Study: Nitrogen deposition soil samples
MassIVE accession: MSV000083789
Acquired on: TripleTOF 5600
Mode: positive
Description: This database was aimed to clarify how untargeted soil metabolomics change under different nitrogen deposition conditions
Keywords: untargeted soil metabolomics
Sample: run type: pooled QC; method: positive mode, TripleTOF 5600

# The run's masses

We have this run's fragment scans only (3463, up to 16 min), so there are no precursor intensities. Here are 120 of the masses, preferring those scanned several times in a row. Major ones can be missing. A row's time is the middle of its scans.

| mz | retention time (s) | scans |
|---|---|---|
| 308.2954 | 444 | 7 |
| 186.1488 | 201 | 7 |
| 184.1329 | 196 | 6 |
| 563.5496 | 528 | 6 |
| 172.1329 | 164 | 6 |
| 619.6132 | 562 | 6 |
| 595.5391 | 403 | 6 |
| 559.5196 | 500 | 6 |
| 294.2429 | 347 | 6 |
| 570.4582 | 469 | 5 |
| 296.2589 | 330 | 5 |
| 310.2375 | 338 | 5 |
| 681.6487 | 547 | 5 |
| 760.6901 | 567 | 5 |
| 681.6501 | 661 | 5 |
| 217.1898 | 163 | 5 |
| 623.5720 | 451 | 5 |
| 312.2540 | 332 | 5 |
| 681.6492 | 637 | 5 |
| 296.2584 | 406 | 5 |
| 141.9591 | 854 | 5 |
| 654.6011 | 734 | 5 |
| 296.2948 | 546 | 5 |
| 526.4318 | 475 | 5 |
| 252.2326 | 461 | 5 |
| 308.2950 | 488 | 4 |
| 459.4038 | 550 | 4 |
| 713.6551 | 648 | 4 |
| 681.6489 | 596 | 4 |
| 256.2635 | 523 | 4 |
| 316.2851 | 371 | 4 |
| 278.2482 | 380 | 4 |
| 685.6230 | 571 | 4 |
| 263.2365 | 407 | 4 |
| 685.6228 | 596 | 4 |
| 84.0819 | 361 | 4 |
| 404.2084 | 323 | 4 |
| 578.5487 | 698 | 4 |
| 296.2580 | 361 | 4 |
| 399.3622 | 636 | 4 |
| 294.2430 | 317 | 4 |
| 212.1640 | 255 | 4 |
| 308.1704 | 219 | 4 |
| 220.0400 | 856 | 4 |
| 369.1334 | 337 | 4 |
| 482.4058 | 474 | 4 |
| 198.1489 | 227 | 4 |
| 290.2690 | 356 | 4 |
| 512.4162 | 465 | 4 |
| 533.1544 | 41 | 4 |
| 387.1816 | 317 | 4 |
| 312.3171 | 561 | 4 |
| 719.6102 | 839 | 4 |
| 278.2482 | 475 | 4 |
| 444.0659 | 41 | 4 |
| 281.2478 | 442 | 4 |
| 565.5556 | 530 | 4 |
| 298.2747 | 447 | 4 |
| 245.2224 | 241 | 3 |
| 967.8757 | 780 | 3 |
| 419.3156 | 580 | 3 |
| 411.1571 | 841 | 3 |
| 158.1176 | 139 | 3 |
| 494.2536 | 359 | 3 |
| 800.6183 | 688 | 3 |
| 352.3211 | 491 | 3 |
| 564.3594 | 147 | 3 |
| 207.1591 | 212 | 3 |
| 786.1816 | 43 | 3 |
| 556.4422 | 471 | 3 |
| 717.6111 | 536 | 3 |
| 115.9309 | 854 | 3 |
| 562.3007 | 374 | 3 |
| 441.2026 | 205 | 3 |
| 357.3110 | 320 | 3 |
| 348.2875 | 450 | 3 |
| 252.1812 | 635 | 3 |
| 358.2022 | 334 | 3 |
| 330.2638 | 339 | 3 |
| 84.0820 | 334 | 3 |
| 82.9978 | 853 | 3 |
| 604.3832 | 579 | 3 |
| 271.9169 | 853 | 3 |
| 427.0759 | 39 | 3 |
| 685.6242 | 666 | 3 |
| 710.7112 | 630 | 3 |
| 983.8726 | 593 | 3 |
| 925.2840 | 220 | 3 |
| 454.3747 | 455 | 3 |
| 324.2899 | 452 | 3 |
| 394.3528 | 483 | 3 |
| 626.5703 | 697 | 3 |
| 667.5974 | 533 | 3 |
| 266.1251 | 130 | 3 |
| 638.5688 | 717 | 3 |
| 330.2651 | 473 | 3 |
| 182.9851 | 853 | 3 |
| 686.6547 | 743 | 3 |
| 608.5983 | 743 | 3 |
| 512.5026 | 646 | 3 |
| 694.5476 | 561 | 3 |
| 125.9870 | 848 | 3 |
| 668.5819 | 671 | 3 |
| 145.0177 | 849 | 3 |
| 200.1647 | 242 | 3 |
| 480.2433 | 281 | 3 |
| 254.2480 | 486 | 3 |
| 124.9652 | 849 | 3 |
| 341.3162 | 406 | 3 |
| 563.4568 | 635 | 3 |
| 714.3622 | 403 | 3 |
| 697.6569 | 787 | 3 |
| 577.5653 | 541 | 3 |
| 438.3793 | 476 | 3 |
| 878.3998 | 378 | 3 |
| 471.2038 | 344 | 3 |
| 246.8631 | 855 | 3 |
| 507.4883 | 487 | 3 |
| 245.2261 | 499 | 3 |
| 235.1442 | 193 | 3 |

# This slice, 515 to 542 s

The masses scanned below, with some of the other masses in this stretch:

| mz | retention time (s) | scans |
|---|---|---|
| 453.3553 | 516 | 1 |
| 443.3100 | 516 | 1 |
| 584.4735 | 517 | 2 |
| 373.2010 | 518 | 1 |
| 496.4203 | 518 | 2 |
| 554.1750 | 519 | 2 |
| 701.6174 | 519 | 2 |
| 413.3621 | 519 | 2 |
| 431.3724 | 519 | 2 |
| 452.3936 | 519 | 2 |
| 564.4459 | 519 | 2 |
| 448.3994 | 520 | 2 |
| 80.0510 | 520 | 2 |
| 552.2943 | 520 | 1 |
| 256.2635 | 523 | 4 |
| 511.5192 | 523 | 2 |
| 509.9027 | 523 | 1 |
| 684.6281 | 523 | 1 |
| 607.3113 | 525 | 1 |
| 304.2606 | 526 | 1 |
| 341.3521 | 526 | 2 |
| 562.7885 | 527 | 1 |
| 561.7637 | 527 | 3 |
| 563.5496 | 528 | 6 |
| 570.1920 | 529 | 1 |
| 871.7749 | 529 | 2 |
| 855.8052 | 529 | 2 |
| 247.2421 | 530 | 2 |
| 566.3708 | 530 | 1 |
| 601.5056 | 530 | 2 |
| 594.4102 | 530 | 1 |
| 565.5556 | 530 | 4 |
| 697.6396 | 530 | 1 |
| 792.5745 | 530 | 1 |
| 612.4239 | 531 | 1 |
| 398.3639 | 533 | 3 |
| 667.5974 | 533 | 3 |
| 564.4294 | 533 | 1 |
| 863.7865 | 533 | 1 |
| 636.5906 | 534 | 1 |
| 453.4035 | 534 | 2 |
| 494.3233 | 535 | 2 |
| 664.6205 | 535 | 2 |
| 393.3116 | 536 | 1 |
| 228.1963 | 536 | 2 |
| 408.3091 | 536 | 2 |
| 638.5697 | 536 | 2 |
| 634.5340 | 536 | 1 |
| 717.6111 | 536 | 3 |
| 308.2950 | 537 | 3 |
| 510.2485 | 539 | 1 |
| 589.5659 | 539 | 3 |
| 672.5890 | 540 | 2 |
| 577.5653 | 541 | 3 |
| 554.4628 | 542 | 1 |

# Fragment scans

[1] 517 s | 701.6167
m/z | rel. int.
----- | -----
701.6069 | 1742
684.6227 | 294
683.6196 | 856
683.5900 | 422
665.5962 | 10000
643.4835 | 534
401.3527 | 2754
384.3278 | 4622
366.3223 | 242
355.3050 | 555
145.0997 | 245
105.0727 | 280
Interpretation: Tentatively CCCCCCC(O)CCCCCCCCCCC(=O)NCc1cccc(CNC(=O)CCCCCCCCCCC(O)CCCCCC)c1 or a related isomer (C44H80N2O4, [M+H]+). Confidence 0.54. Class: Fatty Acyls.
Assigned peaks: 384.3278 C26H42NO+; 401.3527 C26H45N2O+; 665.5962 C44H77N2O2+ loss of 2 H2O

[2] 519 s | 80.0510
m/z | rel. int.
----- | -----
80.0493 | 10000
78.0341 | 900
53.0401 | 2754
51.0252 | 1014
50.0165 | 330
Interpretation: Ion formula C5H6N+; adduct and structure open.

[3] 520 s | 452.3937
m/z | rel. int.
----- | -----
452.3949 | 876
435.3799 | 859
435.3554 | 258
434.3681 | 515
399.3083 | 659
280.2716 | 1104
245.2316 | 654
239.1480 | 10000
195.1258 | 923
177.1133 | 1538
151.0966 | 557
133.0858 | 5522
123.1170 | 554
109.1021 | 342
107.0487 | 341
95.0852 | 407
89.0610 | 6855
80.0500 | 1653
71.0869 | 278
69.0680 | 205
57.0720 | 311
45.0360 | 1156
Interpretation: Likely CCCCCCCCCCCCCCOCCOCCOCCOCCOCCO or a close isomer (C24H50O6, [M+NH4]+). Confidence 0.72. Class: Organooxygen compounds.
Assigned peaks: 95.0852 C7H11+; 123.1170 C9H15+; 151.0966 C6H15O4+; 239.1480 C10H23O6+; 452.3949 C24H54NO6+ (precursor)

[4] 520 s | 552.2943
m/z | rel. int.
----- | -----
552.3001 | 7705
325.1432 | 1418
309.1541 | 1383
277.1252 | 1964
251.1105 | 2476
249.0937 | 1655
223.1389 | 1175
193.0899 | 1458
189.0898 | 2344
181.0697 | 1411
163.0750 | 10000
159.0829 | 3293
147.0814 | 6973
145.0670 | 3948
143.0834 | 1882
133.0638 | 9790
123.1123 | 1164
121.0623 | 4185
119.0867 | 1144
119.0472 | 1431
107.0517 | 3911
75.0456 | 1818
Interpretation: Tentative composition C32H42NO7+. A better scan would help confirm this. Confidence 0.79.
Assigned peaks: 119.0867 C9H11+; 133.0638 C9H9O+; 147.0814 C10H11O+; 163.0750 C10H11O2+; 181.0697 C6H13O6+; 189.0898 C12H13O2+; 325.1432 C20H21O4+; 552.3001 C32H42NO7+ (precursor)

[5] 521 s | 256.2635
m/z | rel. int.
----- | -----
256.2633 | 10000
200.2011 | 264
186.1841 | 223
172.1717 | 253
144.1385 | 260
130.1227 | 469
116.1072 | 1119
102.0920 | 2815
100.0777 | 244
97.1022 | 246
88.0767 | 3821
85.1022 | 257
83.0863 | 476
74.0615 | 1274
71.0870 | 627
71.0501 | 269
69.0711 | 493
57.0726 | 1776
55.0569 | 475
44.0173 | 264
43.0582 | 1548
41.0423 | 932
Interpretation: Likely Palmitamide, CCCCCCCCCCCCCCCC(N)=O or a close isomer (C16H33NO, [M+H]+). Confidence 0.85. Class: Fatty Acyls.
Assigned peaks: 69.0711 C5H9+; 71.0501 C4H7O+; 83.0863 C6H11+; 85.1022 C6H13+; 88.0767 C4H10NO+; 97.1022 C7H13+; 102.0920 C5H12NO+; 116.1072 C6H14NO+; 130.1227 C7H16NO+; 144.1385 C8H18NO+; 186.1841 C11H24NO+ loss of C5H10; 200.2011 C12H26NO+ loss of C4H8; 256.2633 C16H34NO+ (precursor)

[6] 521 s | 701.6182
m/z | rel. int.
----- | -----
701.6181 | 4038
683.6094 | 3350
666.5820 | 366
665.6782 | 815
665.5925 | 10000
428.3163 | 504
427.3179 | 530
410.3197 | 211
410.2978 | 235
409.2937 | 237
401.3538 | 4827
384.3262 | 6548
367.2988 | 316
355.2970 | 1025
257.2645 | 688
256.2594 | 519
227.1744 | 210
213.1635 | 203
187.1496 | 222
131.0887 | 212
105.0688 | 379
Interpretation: Tentative composition C44H81N2O4+. Confidence 0.83. Class: Fatty Acyls.
Assigned peaks: 384.3262 C26H42NO+; 401.3538 C26H45N2O+; 683.6094 C44H79N2O3+ loss of H2O; 701.6181 C44H81N2O4+ (precursor)

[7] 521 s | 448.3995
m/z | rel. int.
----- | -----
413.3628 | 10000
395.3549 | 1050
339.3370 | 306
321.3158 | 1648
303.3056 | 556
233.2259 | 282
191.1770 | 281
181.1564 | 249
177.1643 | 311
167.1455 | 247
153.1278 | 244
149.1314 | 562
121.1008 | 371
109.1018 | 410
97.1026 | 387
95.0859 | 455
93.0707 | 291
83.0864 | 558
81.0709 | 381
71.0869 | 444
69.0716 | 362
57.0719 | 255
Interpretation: A weak lead: MG 22:0;O, C25H50O5, [M+NH4]+. Confidence 0.67.
Assigned peaks: 71.0869 C5H11+; 83.0864 C6H11+; 95.0859 C7H11+; 109.1018 C8H13+; 149.1314 C11H17+; 303.3056 C22H39+; 321.3158 C22H41O+; 395.3549 C25H47O3+ loss of 2 H2O + NH3; 413.3628 C25H49O4+ loss of H2O + NH3

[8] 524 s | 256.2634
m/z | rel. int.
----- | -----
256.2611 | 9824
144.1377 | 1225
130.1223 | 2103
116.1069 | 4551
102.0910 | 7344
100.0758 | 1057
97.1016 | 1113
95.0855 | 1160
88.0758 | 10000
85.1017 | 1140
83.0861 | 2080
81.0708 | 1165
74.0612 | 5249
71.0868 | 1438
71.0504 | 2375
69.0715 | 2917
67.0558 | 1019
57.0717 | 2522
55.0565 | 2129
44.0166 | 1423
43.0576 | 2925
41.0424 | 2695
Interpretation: Ranked ion formulas (unconfirmed): C16H34NO+ 0.68. The first would be C16H33NO as [M+H]+. Assuming C16H34NO+: assigned product ions: 144.1377 C8H18NO+, 130.1223 C7H16NO+, 116.1069 C6H14NO+, 102.0910 C5H12NO+, 100.0758 C5H10NO+, 97.1016 C7H13+, 95.0855 C7H11+, 88.0758 C4H10NO+, 85.1017 C6H13+, 83.0861 C6H11+, 81.0708 C6H9+, 74.0612 C3H8NO+, 71.0868 C5H11+, 71.0504 C4H7O+.

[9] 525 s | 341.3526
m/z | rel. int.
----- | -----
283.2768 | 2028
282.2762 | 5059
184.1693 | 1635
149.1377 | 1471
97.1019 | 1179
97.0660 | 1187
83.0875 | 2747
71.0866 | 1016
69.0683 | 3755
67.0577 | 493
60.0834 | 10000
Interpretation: Ion formula C21H45N2O+; adduct and structure open. A better scan would help confirm this. Some main peaks are unassigned, so the spectrum may be mixed.

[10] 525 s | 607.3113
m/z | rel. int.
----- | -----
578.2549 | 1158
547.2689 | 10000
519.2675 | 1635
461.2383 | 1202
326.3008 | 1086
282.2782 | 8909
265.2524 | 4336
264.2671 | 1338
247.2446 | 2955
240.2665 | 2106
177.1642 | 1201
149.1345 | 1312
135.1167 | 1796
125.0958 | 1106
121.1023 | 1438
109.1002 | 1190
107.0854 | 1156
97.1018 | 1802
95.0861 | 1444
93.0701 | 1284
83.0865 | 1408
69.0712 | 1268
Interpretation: Small ions: 135.1167 C10H15+, 121.1023 C9H13+, 107.0854 C8H11+, 97.1018 C7H13+, 95.0861 C7H11+, 93.0701 C7H9+, 83.0865 C6H11+, 69.0712 C5H9+.

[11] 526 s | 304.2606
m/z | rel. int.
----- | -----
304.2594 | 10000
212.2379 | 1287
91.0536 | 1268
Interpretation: A weak lead: FA 18:1 amide, C18H35NO, [M+Na]+. Another ion of the same compound would help confirm this. Confidence 0.55.
Assigned peaks: 91.0536 C7H7+; 212.2379 C14H30N+ loss of C4H5NaO; 304.2594 C18H35NNaO+ (precursor)

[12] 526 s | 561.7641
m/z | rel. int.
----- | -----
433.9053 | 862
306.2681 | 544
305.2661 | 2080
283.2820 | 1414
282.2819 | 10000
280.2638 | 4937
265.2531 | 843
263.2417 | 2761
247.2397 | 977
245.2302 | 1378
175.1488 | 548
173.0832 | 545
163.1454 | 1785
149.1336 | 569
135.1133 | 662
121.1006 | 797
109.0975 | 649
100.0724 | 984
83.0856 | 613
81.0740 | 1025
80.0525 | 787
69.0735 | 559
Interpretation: Small ions: 149.1336 C11H17+, 83.0856 C6H11+.

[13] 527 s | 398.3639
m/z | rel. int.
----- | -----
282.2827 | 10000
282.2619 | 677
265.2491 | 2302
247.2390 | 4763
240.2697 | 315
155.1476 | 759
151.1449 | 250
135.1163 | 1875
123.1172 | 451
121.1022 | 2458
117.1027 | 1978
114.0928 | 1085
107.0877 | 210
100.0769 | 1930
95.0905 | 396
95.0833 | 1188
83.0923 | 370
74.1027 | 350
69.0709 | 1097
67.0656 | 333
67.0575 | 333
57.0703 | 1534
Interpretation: Small ions: 121.1022 C9H13+, 117.1027 C5H13N2O+, 100.0769 C5H10NO+, 69.0709 C5H9+, 57.0703 C4H9+.

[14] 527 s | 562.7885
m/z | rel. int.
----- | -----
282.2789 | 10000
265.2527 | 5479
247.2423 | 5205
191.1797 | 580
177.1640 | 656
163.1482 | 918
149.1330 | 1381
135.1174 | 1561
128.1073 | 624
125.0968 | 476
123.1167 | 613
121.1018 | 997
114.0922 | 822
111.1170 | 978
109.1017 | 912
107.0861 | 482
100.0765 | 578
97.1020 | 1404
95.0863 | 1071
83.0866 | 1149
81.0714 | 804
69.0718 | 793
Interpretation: Small ions: 163.1482 C12H19+, 149.1330 C11H17+, 135.1174 C10H15+, 123.1167 C9H15+, 121.1018 C9H13+, 114.0922 C6H12NO+, 111.1170 C8H15+, 109.1017 C8H13+, 97.1020 C7H13+, 95.0863 C7H11+, 83.0866 C6H11+.

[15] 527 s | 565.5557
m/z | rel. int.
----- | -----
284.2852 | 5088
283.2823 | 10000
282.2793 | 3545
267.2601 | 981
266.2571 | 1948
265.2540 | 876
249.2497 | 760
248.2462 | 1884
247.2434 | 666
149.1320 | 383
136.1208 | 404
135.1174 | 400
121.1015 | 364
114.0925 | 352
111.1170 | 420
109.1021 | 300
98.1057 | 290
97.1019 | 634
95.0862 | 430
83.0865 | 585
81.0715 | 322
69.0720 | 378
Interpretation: Tentative composition C36H71N2O2+. The selected precursor is its M+2 isotope peak.

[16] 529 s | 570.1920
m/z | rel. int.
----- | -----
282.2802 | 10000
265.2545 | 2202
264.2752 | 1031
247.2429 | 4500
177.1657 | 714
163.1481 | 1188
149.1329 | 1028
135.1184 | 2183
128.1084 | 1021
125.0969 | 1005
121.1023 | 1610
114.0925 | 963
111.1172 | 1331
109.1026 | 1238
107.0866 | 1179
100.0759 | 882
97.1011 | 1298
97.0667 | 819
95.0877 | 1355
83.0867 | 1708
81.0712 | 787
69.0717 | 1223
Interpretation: Small ions: 163.1481 C12H19+, 149.1329 C11H17+, 128.1084 C7H14NO+, 121.1023 C9H13+, 114.0925 C6H12NO+, 111.1172 C8H15+, 109.1026 C8H13+, 107.0866 C8H11+, 97.1011 C7H13+, 83.0867 C6H11+, 81.0712 C6H9+. Ranked ion formulas (unconfirmed): C22H37NO14P+ 0.09.

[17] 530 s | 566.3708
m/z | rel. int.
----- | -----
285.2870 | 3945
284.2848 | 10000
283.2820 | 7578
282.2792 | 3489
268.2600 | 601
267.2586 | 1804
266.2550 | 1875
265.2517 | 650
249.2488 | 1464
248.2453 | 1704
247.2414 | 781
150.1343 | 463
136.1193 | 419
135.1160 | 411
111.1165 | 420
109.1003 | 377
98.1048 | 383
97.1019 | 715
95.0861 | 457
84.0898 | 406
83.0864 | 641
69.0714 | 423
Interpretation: Small ions: 97.1019 C7H13+, 83.0864 C6H11+.

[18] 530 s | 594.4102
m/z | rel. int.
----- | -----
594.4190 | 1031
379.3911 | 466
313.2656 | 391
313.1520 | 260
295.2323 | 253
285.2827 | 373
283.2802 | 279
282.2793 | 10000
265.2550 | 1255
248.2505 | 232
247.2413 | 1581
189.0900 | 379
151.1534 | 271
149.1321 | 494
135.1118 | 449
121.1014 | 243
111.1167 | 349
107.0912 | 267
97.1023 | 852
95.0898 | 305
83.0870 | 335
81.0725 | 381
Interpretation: Small ions: 97.1023 C7H13+. Ranked ion formulas (unconfirmed): C32H56N3O7+ 0.13.

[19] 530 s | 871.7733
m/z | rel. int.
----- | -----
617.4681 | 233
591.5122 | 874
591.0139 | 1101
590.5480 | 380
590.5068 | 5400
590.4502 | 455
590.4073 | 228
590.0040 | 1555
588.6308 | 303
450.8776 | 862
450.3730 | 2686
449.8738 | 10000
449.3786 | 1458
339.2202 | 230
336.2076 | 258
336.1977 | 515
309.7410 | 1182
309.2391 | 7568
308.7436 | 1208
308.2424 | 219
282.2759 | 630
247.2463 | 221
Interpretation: Tentative composition C56H103O6+. A better scan would help confirm this. Some main peaks are unassigned, so the spectrum may be mixed.

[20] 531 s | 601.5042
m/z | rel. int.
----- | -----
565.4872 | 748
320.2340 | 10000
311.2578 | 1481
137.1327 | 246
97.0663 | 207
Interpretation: Elutes with scan 11, and the two masses fit one molecule, C18H35NO, as [M+Na]+ there and [2M+K]+ here. So this ion is probably C36H70KN2O2+.
Assigned peaks: 320.2340 C18H35KNO+; 565.4872 C36H66KN2+ loss of 2 H2O

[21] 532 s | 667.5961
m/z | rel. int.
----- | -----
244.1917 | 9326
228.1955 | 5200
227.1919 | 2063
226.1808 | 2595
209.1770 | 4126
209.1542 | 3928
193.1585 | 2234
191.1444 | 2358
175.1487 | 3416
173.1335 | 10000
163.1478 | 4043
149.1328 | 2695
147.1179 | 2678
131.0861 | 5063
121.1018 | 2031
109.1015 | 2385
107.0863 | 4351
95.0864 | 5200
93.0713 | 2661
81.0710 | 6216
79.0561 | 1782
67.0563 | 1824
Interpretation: Small ions: 173.1335 C13H17+, 149.1328 C11H17+, 147.1179 C11H15+, 131.0861 C10H11+, 121.1018 C9H13+, 109.1015 C8H13+, 107.0863 C8H11+, 95.0864 C7H11+, 93.0713 C7H9+, 81.0710 C6H9+. Ranked ion formulas (unconfirmed): C40H79N2O5+ 0.38.

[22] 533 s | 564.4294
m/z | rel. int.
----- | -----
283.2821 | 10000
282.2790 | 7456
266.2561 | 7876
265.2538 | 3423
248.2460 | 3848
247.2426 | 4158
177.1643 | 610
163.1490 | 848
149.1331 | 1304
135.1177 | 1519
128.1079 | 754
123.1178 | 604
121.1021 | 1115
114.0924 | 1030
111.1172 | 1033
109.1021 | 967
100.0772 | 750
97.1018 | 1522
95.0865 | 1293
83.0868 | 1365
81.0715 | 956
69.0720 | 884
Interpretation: Small ions: 163.1490 C12H19+, 149.1331 C11H17+, 135.1177 C10H15+, 128.1079 C7H14NO+, 123.1178 C9H15+, 121.1021 C9H13+, 114.0924 C6H12NO+, 111.1172 C8H15+, 109.1021 C8H13+, 97.1018 C7H13+, 95.0865 C7H11+, 83.0868 C6H11+.

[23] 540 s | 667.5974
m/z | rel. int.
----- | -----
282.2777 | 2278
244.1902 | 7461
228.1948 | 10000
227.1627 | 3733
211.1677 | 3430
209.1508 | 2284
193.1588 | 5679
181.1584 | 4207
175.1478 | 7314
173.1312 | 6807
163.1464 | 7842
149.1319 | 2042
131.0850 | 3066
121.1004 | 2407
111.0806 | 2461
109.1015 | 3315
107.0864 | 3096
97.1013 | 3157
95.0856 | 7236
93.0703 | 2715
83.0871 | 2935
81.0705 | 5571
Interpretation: Small ions: 109.1015 C8H13+, 107.0864 C8H11+, 97.1013 C7H13+, 95.0856 C7H11+, 93.0703 C7H9+, 81.0705 C6H9+.

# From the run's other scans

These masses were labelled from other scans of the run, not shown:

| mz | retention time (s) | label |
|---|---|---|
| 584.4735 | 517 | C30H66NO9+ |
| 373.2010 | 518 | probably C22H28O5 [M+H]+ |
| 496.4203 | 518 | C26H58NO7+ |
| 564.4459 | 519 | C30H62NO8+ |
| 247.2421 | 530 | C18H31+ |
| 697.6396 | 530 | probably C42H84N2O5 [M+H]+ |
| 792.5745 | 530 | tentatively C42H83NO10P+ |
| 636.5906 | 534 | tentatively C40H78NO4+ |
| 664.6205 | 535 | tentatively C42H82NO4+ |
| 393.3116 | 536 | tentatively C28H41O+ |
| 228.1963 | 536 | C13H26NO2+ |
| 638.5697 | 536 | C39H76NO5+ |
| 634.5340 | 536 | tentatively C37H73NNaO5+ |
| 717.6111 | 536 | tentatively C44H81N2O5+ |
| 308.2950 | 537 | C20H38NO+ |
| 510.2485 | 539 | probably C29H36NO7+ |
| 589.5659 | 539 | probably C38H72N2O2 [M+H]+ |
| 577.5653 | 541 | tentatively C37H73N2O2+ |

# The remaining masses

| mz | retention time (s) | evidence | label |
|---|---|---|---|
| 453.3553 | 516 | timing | probably [M+Na]+ of the molecule that gives 448.3994 (tentatively MG 22:0;O) |
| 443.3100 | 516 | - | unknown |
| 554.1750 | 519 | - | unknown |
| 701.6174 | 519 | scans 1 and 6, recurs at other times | tentatively CCCCCCC(O)CCCCCCCCCCC(=O)NCc1cccc(CNC(=O)CCCCCCCCCCC(O)CCCCCC)c1 or an isomer, C44H80N2O4 [M+H]+, usually a lab contaminant (perhaps background, or a peak's tail) |
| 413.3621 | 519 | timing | probably [M+H-H2O]+ of the molecule that gives 448.3994 (tentatively MG 22:0;O) |
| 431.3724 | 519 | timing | probably [M+H]+ of the molecule that gives 448.3994 (tentatively MG 22:0;O) |
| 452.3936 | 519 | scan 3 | likely CCCCCCCCCCCCCCOCCOCCOCCOCCOCCO or an isomer, C24H50O6 [M+NH4]+, usually a lab contaminant |
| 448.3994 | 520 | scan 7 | tentatively MG 22:0;O, C25H50O5 [M+NH4]+ |
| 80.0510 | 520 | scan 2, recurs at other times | probably C5H6N+ (perhaps background, or a peak's tail) |
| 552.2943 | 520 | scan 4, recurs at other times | tentatively C32H42NO7+ (perhaps background, or a peak's tail) |
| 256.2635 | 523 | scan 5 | likely Palmitamide or an isomer, C16H33NO [M+H]+, usually a lab contaminant |
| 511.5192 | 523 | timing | probably [2M+H]+ of the molecule that gives 256.2635 (likely Palmitamide or an isomer), usually a lab contaminant |
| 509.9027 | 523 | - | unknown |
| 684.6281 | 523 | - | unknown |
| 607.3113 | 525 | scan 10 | unknown |
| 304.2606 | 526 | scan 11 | tentatively FA 18:1 amide, C18H35NO [M+Na]+, usually a lab contaminant |
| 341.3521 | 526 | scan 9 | probably C21H45N2O+ (the spectrum may be mixed) |
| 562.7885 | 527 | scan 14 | unknown |
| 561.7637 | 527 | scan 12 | unknown |
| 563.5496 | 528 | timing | probably [2M+H]+ of the molecule that gives 304.2606 (tentatively FA 18:1 amide), usually a lab contaminant |
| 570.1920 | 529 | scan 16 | unknown |
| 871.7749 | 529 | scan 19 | tentatively C56H103O6+ (the spectrum may be mixed) |
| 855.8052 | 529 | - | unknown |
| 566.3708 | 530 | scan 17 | unknown |
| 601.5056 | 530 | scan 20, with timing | probably [2M+K]+ of the molecule that gives 304.2606 (tentatively FA 18:1 amide), usually a lab contaminant |
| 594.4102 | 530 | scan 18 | unknown |
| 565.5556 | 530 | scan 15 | perhaps an isotope peak of C36H71N2O2+ |
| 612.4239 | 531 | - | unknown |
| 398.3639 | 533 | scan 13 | unknown |
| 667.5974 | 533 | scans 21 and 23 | unknown |
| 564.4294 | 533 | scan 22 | unknown |
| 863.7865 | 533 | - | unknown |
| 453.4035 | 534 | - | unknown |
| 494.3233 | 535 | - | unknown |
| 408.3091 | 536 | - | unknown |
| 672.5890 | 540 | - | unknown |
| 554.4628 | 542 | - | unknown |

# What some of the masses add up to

- At 520 s, 4 masses probably come from one molecule, tentatively MG 22:0;O (C25H50O5): 448.3994 [M+NH4]+, 431.3724 [M+H]+, 453.3553 [M+Na]+ and 413.3621 [M+H-H2O]+.
- At 523 s, 2 masses probably come from one molecule, likely Palmitamide or an isomer (C16H33NO), usually a lab contaminant: 256.2635 [M+H]+ and 511.5192 [2M+H]+.
- At 526 s, 3 masses probably come from one molecule, tentatively FA 18:1 amide (C18H35NO), usually a lab contaminant: 304.2606 [M+Na]+, 563.5496 [2M+H]+ and 601.5056 [2M+K]+.